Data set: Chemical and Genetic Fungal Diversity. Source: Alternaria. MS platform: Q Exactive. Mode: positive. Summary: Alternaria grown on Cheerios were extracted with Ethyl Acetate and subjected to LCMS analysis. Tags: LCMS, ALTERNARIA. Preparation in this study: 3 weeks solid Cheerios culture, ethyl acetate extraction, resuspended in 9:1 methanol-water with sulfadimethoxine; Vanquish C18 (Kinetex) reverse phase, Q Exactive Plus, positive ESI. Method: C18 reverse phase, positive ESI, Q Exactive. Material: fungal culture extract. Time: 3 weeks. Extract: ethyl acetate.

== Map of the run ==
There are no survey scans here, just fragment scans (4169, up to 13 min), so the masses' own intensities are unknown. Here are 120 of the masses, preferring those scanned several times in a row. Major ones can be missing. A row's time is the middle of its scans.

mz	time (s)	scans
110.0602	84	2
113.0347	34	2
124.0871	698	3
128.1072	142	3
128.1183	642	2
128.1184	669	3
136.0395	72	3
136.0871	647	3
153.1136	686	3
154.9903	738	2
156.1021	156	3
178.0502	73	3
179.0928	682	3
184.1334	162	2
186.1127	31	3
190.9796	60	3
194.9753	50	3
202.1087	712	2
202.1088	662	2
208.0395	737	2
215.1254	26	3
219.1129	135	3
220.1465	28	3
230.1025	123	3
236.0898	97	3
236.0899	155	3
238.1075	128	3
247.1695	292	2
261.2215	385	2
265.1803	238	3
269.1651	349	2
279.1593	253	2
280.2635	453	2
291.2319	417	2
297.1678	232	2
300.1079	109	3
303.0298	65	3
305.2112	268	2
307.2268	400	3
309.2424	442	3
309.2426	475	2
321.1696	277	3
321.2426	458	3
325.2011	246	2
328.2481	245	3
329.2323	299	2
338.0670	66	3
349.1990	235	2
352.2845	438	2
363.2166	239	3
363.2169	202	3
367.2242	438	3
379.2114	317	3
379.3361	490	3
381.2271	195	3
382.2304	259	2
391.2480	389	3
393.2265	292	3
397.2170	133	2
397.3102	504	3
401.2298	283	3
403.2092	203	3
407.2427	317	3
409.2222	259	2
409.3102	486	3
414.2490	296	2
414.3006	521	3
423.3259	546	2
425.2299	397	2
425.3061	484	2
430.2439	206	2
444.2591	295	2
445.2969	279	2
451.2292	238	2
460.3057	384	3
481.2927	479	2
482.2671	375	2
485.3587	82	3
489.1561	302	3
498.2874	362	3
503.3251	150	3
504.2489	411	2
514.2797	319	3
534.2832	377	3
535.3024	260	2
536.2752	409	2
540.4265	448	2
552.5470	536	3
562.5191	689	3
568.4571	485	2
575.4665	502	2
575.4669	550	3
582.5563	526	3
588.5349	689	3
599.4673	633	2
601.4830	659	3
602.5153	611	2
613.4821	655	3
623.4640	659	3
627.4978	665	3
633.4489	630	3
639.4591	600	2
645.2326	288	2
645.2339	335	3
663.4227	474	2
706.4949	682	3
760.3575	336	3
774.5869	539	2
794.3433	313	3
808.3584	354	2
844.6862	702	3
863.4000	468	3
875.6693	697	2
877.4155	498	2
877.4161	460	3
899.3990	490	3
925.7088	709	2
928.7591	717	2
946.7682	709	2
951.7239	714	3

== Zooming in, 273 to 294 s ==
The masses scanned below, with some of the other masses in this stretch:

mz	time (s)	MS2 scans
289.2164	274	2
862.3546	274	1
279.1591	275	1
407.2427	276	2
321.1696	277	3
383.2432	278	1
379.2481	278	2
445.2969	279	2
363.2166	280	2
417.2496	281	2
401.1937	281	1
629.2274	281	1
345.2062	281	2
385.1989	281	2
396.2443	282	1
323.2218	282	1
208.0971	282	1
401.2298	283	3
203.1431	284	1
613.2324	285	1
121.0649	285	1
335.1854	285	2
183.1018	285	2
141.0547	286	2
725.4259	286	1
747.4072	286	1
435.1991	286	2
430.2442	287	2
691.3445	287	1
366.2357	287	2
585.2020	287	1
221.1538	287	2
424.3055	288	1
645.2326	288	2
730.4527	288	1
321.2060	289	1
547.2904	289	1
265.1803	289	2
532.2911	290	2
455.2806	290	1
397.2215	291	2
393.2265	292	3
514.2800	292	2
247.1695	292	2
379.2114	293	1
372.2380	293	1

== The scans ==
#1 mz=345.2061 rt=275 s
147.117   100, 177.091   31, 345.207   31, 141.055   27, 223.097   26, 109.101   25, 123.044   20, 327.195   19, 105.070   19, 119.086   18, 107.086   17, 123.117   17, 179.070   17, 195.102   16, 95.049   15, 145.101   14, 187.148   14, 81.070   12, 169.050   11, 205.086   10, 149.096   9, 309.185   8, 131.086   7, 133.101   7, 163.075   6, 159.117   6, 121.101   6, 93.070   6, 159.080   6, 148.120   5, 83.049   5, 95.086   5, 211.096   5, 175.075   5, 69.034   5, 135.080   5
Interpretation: Ion formula C21H29O4+; adduct and structure open.
Peaks:
  69.034 C4H5O+
  81.070 C6H9+
  83.049 C5H7O+
  93.070 C7H9+
  95.049 C6H7O+
  95.086 C7H11+
  105.070 C8H9+
  107.086 C8H11+
  109.101 C8H13+
  119.086 C9H11+
  123.044 C7H7O2+
  123.117 C9H15+
  131.086 C10H11+
  133.101 C10H13+
  135.080 C9H11O+
  141.055 C7H9O3+
  145.101 C11H13+
  147.117 C11H15+ (loss of C10H14O4)
  149.096 C10H13O+ (loss of C11H16O3)
  159.080 C11H11O+ (loss of C10H18O3)
  159.117 C12H15+ (loss of C9H14O4)
  163.075 C10H11O2+ (loss of C11H18O2)
  169.050 C8H9O4+ (loss of C13H20)
  175.075 C11H11O2+ (loss of C10H18O2)
  177.091 C11H13O2+ (loss of C10H16O2)
  179.070 C10H11O3+ (loss of C11H18O)
  187.148 C14H19+ (loss of C7H10O4)
  195.102 C11H15O3+ (loss of C10H14O)
  205.086 C12H13O3+ (loss of C9H16O)
  211.096 C11H15O4+ (loss of C10H14)
  223.097 C12H15O4+ (loss of C9H14)
  309.185 C21H25O2+ (loss of 2 H2O)
  327.195 C21H27O3+ (loss of H2O)
  345.207 C21H29O4+ precursor

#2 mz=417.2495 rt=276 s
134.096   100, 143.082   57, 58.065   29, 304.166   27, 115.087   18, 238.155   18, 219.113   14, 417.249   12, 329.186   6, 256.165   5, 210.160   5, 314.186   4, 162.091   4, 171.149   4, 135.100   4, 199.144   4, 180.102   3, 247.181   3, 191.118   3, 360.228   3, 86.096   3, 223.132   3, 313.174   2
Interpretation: C22H33N4O4+; most likely C22H32N4O4 as [M+H]+. No structure assigned.
Peaks:
  58.065 C3H8N+
  115.087 C5H11N2O+
  134.096 C9H12N+
  143.082 C6H11N2O2+
  162.091 C10H12NO+
  210.160 C11H20N3O+
  219.113 C12H15N2O2+ (loss of C10H18N2O2)
  238.155 C12H20N3O2+ (loss of C10H13NO2)
  256.165 C12H22N3O3+ (loss of C10H11NO)
  304.166 C16H22N3O3+ (loss of C6H11NO)
  314.186 C18H24N3O2+ (loss of C4H9NO2)
  329.186 C19H25N2O3+ (loss of C3H8N2O)
  417.249 C22H33N4O4+ precursor
Possible structures for C22H32N4O4 [M+H]+ (probability):
  CC(C)CC1N=C(O)C(C)N(C)C(=O)CN=C(O)C(Cc2ccccc2)N(C)C1=O, p=0.14
  CC(C)CC1NC(=O)C(Cc2ccccc2)N(C)C(=O)CNC(=O)C(C)N(C)C1=O (in silico), p=0.03
  other, p=0.83

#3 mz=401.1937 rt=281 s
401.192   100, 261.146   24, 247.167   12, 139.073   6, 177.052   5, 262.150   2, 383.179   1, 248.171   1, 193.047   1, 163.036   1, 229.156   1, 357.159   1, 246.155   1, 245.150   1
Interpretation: C21H30NaO6+; most likely C21H30O6 as [M+Na]+. No structure assigned.
Peaks:
  139.073 C6H12NaO2+
  177.052 C8H10NaO3+
  247.167 C14H24NaO2+ (loss of C7H6O4)
  261.146 C14H22NaO3+ (loss of C7H8O3)
  401.192 C21H30NaO6+ precursor

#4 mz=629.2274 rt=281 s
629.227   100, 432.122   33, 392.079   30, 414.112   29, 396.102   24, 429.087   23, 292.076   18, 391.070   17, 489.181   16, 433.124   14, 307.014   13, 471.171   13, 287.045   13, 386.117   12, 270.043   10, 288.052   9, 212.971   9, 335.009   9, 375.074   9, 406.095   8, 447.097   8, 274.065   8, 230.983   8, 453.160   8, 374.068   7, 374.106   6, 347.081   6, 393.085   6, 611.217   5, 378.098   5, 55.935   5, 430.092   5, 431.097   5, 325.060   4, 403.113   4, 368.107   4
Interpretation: Precursor loses H2O to 611.217. Candidate ion formulas, none certain: C38H33N2O7+, score 0.35; C30H37N4O9S+, score 0.20.

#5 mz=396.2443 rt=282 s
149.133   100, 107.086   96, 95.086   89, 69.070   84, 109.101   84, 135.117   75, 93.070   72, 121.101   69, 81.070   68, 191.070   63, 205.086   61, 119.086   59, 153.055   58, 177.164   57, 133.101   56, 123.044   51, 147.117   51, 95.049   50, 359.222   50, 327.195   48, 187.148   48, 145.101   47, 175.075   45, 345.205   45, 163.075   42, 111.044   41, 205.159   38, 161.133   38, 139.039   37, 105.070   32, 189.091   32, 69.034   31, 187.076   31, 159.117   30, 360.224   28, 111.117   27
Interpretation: Precursor loses 2 H2O to 360.224. Low-mass fragments fit 161.133 C12H17+, 159.117 C12H15+, 153.055 C8H9O3+, 149.133 C11H17+, 147.117 C11H15+, 145.101 C11H13+, 139.039 C7H7O3+, 135.117 C10H15+, 133.101 C10H13+, 123.044 C7H7O2+, 119.086 C9H11+, 111.117 C8H15+, 111.044 C6H7O2+, 109.101 C8H13+, 107.086 C8H11+, 105.070 C8H9+, 95.086 C7H11+, 95.049 C6H7O+, 93.070 C7H9+, 81.070 C6H9+, 69.070 C5H9+, 69.034 C4H5O+.

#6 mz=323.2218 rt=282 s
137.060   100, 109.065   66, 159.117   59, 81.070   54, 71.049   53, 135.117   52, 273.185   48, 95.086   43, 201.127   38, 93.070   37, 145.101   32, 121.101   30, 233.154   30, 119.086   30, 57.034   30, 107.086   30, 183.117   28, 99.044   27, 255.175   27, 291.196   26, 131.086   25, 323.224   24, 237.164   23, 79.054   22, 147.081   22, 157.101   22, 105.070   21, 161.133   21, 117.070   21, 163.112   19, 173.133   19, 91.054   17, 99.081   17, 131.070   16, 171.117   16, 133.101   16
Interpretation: Ion formula C19H31O4+; adduct and structure open.
Peaks:
  57.034 C3H5O+
  71.049 C4H7O+
  79.054 C6H7+
  81.070 C6H9+
  91.054 C7H7+
  93.070 C7H9+
  95.086 C7H11+
  99.044 C5H7O2+
  99.081 C6H11O+
  105.070 C8H9+
  107.086 C8H11+
  109.065 C7H9O+
  117.070 C9H9+
  119.086 C9H11+
  131.070 C6H11O3+ (loss of C13H20O)
  131.086 C10H11+ (loss of C9H20O4)
  133.101 C10H13+ (loss of C9H18O4)
  135.117 C10H15+ (loss of C9H16O4)
  137.060 C8H9O2+ (loss of C11H22O2)
  145.101 C11H13+ (loss of C8H18O4)
  147.081 C10H11O+ (loss of C9H20O3)
  157.101 C12H13+
  159.117 C12H15+ (loss of C7H16O4)
  161.133 C12H17+ (loss of C7H14O4)
  163.112 C11H15O+ (loss of C8H16O3)
  171.117 C13H15+
  173.133 C13H17+ (loss of C6H14O4)
  233.154 C15H21O2+ (loss of C4H10O2)
  237.164 C18H21+
  255.175 C18H23O+
  273.185 C18H25O2+
  291.196 C18H27O3+ (loss of CH4O)
  323.224 C19H31O4+ precursor

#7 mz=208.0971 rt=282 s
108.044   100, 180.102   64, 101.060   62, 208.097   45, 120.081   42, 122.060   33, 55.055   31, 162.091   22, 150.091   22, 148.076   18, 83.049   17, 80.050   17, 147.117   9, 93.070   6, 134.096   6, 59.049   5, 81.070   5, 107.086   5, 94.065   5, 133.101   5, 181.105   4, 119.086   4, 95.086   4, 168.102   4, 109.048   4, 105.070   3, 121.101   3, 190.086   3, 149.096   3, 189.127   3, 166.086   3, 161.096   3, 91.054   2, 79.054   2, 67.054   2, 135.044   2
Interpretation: Ion formula C11H14NO3+; adduct and structure open.
Peaks:
  55.055 C4H7+ (loss of C7H7NO3)
  59.049 C3H7O+ (loss of C8H7NO2)
  80.050 C5H6N+ (loss of C6H8O3)
  81.070 C6H9+ (loss of C5H5NO3)
  83.049 C5H7O+ (loss of C6H7NO2)
  93.070 C7H9+ (loss of C4H5NO3)
  94.065 C6H8N+ (loss of C5H6O3)
  101.060 C5H9O2+ (loss of C6H5NO)
  107.086 C8H11+ (loss of C3H3NO3)
  108.044 C6H6NO+ (loss of C5H8O2)
  119.086 C9H11+ (loss of C2H3NO3)
  120.081 C8H10N+ (loss of C3H4O3)
  122.060 C7H8NO+ (loss of C4H6O2)
  133.101 C10H13+ (loss of CHNO3)
  134.096 C9H12N+ (loss of C2H2O3)
  148.076 C9H10NO+ (loss of C2H4O2)
  150.091 C9H12NO+ (loss of C2H2O2)
  162.091 C10H12NO+ (loss of CH2O2)
  180.102 C10H14NO2+ (loss of CO)
  208.097 C11H14NO3+ precursor
Possible structures (probability):
  5-[2-formyl-5-(hydroxymethyl)pyrrol-1-yl]pentanoic acid, O=Cc1ccc(CO)n1CCCCC(=O)O as [M+H-H2O]+ (in silico), p=0.06
  CC(C)C1C(=O)OCc2ccc(C=O)n21 as [M+H]+, p=0.06
  CC(CC(=O)O)Cn1c(C=O)ccc1CO as [M+H-H2O]+ (in silico), p=0.03
  other, p=0.85

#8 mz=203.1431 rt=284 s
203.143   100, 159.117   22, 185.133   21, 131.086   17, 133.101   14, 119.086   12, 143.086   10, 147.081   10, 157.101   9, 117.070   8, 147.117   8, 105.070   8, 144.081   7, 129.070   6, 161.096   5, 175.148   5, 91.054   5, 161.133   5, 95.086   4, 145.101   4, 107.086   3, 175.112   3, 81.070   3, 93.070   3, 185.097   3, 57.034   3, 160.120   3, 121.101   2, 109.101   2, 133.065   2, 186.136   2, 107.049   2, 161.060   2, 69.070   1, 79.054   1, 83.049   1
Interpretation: Ion formula C14H19O+; adduct and structure open.
Peaks:
  57.034 C3H5O+ (loss of C11H14)
  69.070 C5H9+ (loss of C9H10O)
  79.054 C6H7+ (loss of C8H12O)
  81.070 C6H9+ (loss of C8H10O)
  83.049 C5H7O+ (loss of C9H12)
  91.054 C7H7+ (loss of C7H12O)
  93.070 C7H9+ (loss of C7H10O)
  95.086 C7H11+ (loss of C7H8O)
  105.070 C8H9+ (loss of C6H10O)
  107.049 C7H7O+ (loss of C7H12)
  107.086 C8H11+ (loss of C6H8O)
  109.101 C8H13+ (loss of C6H6O)
  117.070 C9H9+ (loss of C5H10O)
  119.086 C9H11+ (loss of C5H8O)
  129.070 C10H9+ (loss of C4H10O)
  131.086 C10H11+ (loss of C4H8O)
  133.065 C9H9O+ (loss of C5H10)
  133.101 C10H13+ (loss of C4H6O)
  143.086 C11H11+ (loss of C3H8O)
  145.101 C11H13+ (loss of C3H6O)
  147.081 C10H11O+ (loss of C4H8)
  147.117 C11H15+ (loss of C3H4O)
  157.101 C12H13+ (loss of C2H6O)
  159.117 C12H15+ (loss of C2H4O)
  161.096 C11H13O+ (loss of C3H6)
  161.133 C12H17+ (loss of C2H2O)
  175.112 C12H15O+ (loss of C2H4)
  175.148 C13H19+ (loss of CO)
  185.133 C14H17+ (loss of H2O)
  203.143 C14H19O+ precursor

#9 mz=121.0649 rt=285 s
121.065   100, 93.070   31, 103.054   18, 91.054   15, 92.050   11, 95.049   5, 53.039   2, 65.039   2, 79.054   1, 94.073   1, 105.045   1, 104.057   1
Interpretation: Ion formula C8H9O+; adduct and structure open.
Peaks:
  53.039 C4H5+ (loss of C4H4O)
  65.039 C5H5+ (loss of C3H4O)
  79.054 C6H7+ (loss of C2H2O)
  91.054 C7H7+ (loss of CH2O)
  93.070 C7H9+ (loss of CO)
  95.049 C6H7O+ (loss of C2H2)
  103.054 C8H7+ (loss of H2O)
  121.065 C8H9O+ precursor

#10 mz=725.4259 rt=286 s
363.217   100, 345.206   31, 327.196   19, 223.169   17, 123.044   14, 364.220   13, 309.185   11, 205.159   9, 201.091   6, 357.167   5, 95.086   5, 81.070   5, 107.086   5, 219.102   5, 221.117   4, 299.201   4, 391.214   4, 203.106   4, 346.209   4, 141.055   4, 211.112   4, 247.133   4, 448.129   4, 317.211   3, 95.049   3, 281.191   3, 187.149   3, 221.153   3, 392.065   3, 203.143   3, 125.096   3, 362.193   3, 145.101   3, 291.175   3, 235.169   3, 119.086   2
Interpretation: Ion formula C42H61O10+; adduct and structure open.
Peaks:
  81.070 C6H9+
  95.086 C7H11+
  107.086 C8H11+
  123.044 C7H7O2+
  201.091 C13H13O2+
  203.106 C13H15O2+
  205.159 C14H21O+
  219.102 C13H15O3+
  221.117 C13H17O3+
  223.169 C14H23O2+
  299.201 C20H27O2+
  309.185 C21H25O2+
  327.196 C21H27O3+
  345.206 C21H29O4+
  363.217 C21H31O5+

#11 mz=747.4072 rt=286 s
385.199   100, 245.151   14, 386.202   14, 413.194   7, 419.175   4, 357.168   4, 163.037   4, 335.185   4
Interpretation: Ion formula C42H60NaO10+; adduct and structure open.
Peaks:
  245.151 C14H22NaO2+
  385.199 C21H30NaO5+
  413.194 C22H30NaO6+

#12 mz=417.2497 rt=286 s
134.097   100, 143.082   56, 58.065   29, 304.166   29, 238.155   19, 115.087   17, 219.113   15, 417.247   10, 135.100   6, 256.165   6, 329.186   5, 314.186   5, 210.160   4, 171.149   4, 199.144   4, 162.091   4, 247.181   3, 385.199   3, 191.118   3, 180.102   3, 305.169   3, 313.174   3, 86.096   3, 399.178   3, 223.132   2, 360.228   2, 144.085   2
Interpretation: C22H33N4O4+; most likely C22H32N4O4 as [M+H]+. No structure assigned.
Peaks:
  58.065 C3H8N+
  115.087 C5H11N2O+
  134.097 C9H12N+
  143.082 C6H11N2O2+
  171.149 C9H19N2O+
  199.144 C10H19N2O2+
  210.160 C11H20N3O+
  219.113 C12H15N2O2+ (loss of C10H18N2O2)
  238.155 C12H20N3O2+ (loss of C10H13NO2)
  256.165 C12H22N3O3+ (loss of C10H11NO)
  304.166 C16H22N3O3+ (loss of C6H11NO)
  314.186 C18H24N3O2+ (loss of C4H9NO2)
  329.186 C19H25N2O3+ (loss of C3H8N2O)
  417.247 C22H33N4O4+ precursor
Possible structures for C22H32N4O4 [M+H]+ (probability):
  CC(C)CC1N=C(O)C(C)N(C)C(=O)CN=C(O)C(Cc2ccccc2)N(C)C1=O, p=0.14
  CC(C)CC1NC(=O)C(Cc2ccccc2)N(C)C(=O)CNC(=O)C(C)N(C)C1=O (in silico), p=0.03
  other, p=0.83

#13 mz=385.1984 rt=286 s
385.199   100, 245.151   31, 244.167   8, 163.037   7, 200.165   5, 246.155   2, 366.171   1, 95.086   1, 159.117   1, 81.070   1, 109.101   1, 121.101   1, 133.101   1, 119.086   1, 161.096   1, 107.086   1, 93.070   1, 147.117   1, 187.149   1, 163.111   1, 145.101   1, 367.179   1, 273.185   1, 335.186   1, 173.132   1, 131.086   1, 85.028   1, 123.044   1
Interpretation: C21H30NaO5+; most likely C21H30O5 as [M+Na]+. No structure assigned.
Peaks:
  81.070 C6H9+
  95.086 C7H11+
  159.117 C12H15+
  163.037 C7H8NaO3+
  245.151 C14H22NaO2+ (loss of C7H8O3)
  385.199 C21H30NaO5+ precursor

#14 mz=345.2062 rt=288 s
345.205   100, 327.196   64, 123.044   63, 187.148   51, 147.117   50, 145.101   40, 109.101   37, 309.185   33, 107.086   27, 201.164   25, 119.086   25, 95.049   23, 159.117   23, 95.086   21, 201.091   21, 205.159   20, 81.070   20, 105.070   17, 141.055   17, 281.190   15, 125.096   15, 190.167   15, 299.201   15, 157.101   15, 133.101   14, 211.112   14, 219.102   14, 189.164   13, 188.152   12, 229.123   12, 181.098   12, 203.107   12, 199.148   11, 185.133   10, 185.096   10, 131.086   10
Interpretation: Ion formula C21H29O4+; adduct and structure open.
Peaks:
  81.070 C6H9+
  95.049 C6H7O+
  95.086 C7H11+
  105.070 C8H9+
  107.086 C8H11+
  109.101 C8H13+
  119.086 C9H11+
  123.044 C7H7O2+
  125.096 C8H13O+
  131.086 C10H11+
  133.101 C10H13+
  141.055 C7H9O3+
  145.101 C11H13+
  147.117 C11H15+ (loss of C10H14O4)
  157.101 C12H13+ (loss of C9H16O4)
  159.117 C12H15+ (loss of C9H14O4)
  185.096 C13H13O+ (loss of C8H16O3)
  185.133 C14H17+ (loss of C7H12O4)
  187.148 C14H19+ (loss of C7H10O4)
  189.164 C14H21+ (loss of C7H8O4)
  199.148 C15H19+ (loss of C6H10O4)
  201.091 C13H13O2+ (loss of C8H16O2)
  201.164 C15H21+ (loss of C6H8O4)
  203.107 C13H15O2+ (loss of C8H14O2)
  205.159 C14H21O+ (loss of C7H8O3)
  211.112 C15H15O+ (loss of C6H14O3)
  219.102 C13H15O3+ (loss of C8H14O)
  229.123 C15H17O2+ (loss of C6H12O2)
  281.190 C20H25O+ (loss of CH2O2 + H2O)
  299.201 C20H27O2+ (loss of CH2O2)
  309.185 C21H25O2+ (loss of 2 H2O)
  327.196 C21H27O3+ (loss of H2O)
  345.205 C21H29O4+ precursor

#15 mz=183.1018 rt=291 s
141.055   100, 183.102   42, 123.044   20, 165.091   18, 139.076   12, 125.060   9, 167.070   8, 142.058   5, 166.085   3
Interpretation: Level 3: related to the [M+H]+ ion of 2-Methyl-5-(prop-1-en-2-yl)cyclohex-3-enone, C=C(C)C1C=CC(C)C(=O)C1, with +O2 (+31.9898 Da). So [M+H]+ of C10H14O3. Likely change: two more oxygens. Treat the relationship as a lead only.
Peaks:
  123.044 C7H7O2+ (loss of C3H8O)
  125.060 C7H9O2+ (loss of C3H6O)
  139.076 C8H11O2+ (loss of C2H4O)
  141.055 C7H9O3+ (loss of C3H6)
  165.091 C10H13O2+ (loss of H2O)
  183.102 C10H15O3+ precursor

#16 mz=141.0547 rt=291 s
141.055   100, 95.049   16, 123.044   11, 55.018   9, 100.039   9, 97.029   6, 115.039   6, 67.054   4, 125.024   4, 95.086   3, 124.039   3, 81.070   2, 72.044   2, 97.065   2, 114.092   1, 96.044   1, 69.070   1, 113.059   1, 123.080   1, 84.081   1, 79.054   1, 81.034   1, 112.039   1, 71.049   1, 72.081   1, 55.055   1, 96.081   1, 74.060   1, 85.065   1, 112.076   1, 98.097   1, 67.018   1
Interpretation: C7H9O3+; most likely C7H8O3 as [M+H]+. No structure assigned.
Peaks:
  55.018 C3H3O+ (loss of C4H6O2)
  55.055 C4H7+ (loss of C3H2O3)
  67.054 C5H7+ (loss of C2H2O3)
  69.070 C5H9+ (loss of C2O3)
  71.049 C4H7O+ (loss of C3H2O2)
  79.054 C6H7+ (loss of CH2O3)
  81.034 C5H5O+ (loss of C2H4O2)
  95.049 C6H7O+ (loss of CH2O2)
  97.029 C5H5O2+ (loss of C2H4O)
  97.065 C6H9O+ (loss of CO2)
  113.059 C6H9O2+ (loss of CO)
  115.039 C5H7O3+ (loss of C2H2)
  123.044 C7H7O2+ (loss of H2O)
  125.024 C6H5O3+ (loss of CH4)
  141.055 C7H9O3+ precursor

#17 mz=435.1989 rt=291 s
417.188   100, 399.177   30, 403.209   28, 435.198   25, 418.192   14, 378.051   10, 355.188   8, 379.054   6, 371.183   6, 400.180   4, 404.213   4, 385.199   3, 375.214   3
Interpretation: C21H32NaO8+; most likely C21H32O8 as [M+Na]+. No structure assigned.
Peaks:
  355.188 C20H28NaO4+ (loss of CH4O4)
  371.183 C20H28NaO5+ (loss of CH2O2 + H2O)
  417.188 C21H30NaO7+ (loss of H2O)
  435.198 C21H32NaO8+ precursor

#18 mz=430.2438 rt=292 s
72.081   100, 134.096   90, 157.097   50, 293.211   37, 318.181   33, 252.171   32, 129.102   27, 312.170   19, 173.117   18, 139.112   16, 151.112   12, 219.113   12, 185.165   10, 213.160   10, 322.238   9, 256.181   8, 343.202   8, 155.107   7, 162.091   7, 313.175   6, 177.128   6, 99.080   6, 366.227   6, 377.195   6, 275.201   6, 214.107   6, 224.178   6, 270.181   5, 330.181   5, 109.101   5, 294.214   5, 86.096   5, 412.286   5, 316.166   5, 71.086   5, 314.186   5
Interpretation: Comes out with scan 17, and the two masses fit one molecule, C21H32O8, as [M+Na]+ there and [M+NH4]+ here. From this scan alone: Best ion formula, uncertain: C22H32N5O4+.
Peaks:
  71.086 C5H11+
  72.081 C4H10N+
  86.096 C5H12N+
  99.080 C6H11O+
  109.101 C8H13+
  129.102 C6H13N2O+
  134.096 C9H12N+
  139.112 C9H15O+
  151.112 C10H15O+
  155.107 C9H15O2+
  157.097 C7H13N2O2+
  162.091 C10H12NO+
  173.117 C9H17O3+
  177.128 C12H17O+
  185.165 C10H21N2O+
  213.160 C11H21N2O2+
  214.107 C10H16NO4+
  219.113 C12H15N2O2+
  252.171 C13H22N3O2+ (loss of C9H10N2O2)
  256.181 C16H22N3+ (loss of C6H10N2O4)
  270.181 C13H24N3O3+ (loss of C9H8N2O)
  275.201 C18H27O2+ (loss of C4H5N5O2)
  293.211 C18H29O3+ (loss of C4H3N5O)
  312.170 C18H22N3O2+ (loss of C4H10N2O2)
  314.186 C18H24N3O2+ (loss of C4H8N2O2)
  316.166 C17H22N3O3+ (loss of C5H10N2O)
  318.181 C17H24N3O3+ (loss of C5H8N2O)
  330.181 C18H24N3O3+ (loss of C4H8N2O)
  343.202 C20H27N2O3+ (loss of C2H5N3O)

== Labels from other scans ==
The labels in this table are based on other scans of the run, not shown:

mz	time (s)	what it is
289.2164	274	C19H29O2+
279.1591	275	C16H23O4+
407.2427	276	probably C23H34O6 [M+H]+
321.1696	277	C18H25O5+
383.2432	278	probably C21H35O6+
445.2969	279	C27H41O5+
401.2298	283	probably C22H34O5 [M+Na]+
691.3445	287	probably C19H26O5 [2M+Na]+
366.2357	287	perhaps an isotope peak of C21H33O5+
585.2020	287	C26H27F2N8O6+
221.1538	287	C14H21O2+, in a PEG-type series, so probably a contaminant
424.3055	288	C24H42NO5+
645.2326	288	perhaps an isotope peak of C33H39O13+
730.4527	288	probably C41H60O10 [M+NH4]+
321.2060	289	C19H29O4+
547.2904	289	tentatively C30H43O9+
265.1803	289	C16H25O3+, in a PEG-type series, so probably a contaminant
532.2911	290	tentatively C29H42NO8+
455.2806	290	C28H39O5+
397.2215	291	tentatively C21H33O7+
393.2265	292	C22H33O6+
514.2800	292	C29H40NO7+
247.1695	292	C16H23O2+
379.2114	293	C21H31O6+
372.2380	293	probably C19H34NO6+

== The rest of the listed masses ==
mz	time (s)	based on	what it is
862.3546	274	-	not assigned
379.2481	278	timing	probably [M+H]+ of the molecule that gives 401.2298 (C22H34O5)
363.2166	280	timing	probably [M+H]+ of the molecule that gives 385.1989 (C21H30O5)
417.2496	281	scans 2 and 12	probably C22H32N4O4 [M+H]+
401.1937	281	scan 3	probably C21H30O6 [M+Na]+
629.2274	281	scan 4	not assigned
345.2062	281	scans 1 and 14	C21H29O4+
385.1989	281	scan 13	probably C21H30O5 [M+Na]+
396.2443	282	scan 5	not assigned
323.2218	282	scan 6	C19H31O4+
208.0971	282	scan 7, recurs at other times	C11H14NO3+ (perhaps background, or a peak's tail)
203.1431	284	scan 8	C14H19O+
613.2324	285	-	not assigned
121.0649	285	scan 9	C8H9O+
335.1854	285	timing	probably [M+H]+ of the molecule that gives 691.3445 (C19H26O5)
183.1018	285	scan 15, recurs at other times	probably C10H14O3 [M+H]+ (perhaps background, or a peak's tail)
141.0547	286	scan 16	probably C7H8O3 [M+H]+
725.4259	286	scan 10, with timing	probably [2M+H]+ of the molecule that gives 385.1989 (C21H30O5)
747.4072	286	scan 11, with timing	probably [2M+Na]+ of the molecule that gives 385.1989 (C21H30O5)
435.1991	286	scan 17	probably C21H32O8 [M+Na]+
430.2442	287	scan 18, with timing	tentatively C22H32N5O4+, though it may just be [M+NH4]+ of the molecule that gives 435.1991 (C21H32O8)

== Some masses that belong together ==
- At 281 s, 4 masses probably come from one molecule, C21H30O5: 385.1989 [M+Na]+, 363.2166 [M+H]+, 725.4259 [2M+H]+ and 747.4072 [2M+Na]+.
- At 283 s, 2 masses probably come from one molecule, C22H34O5: 401.2298 [M+Na]+ and 379.2481 [M+H]+.
- At 287 s, 2 masses probably come from one molecule, C19H26O5: 691.3445 [2M+Na]+ and 335.1854 [M+H]+.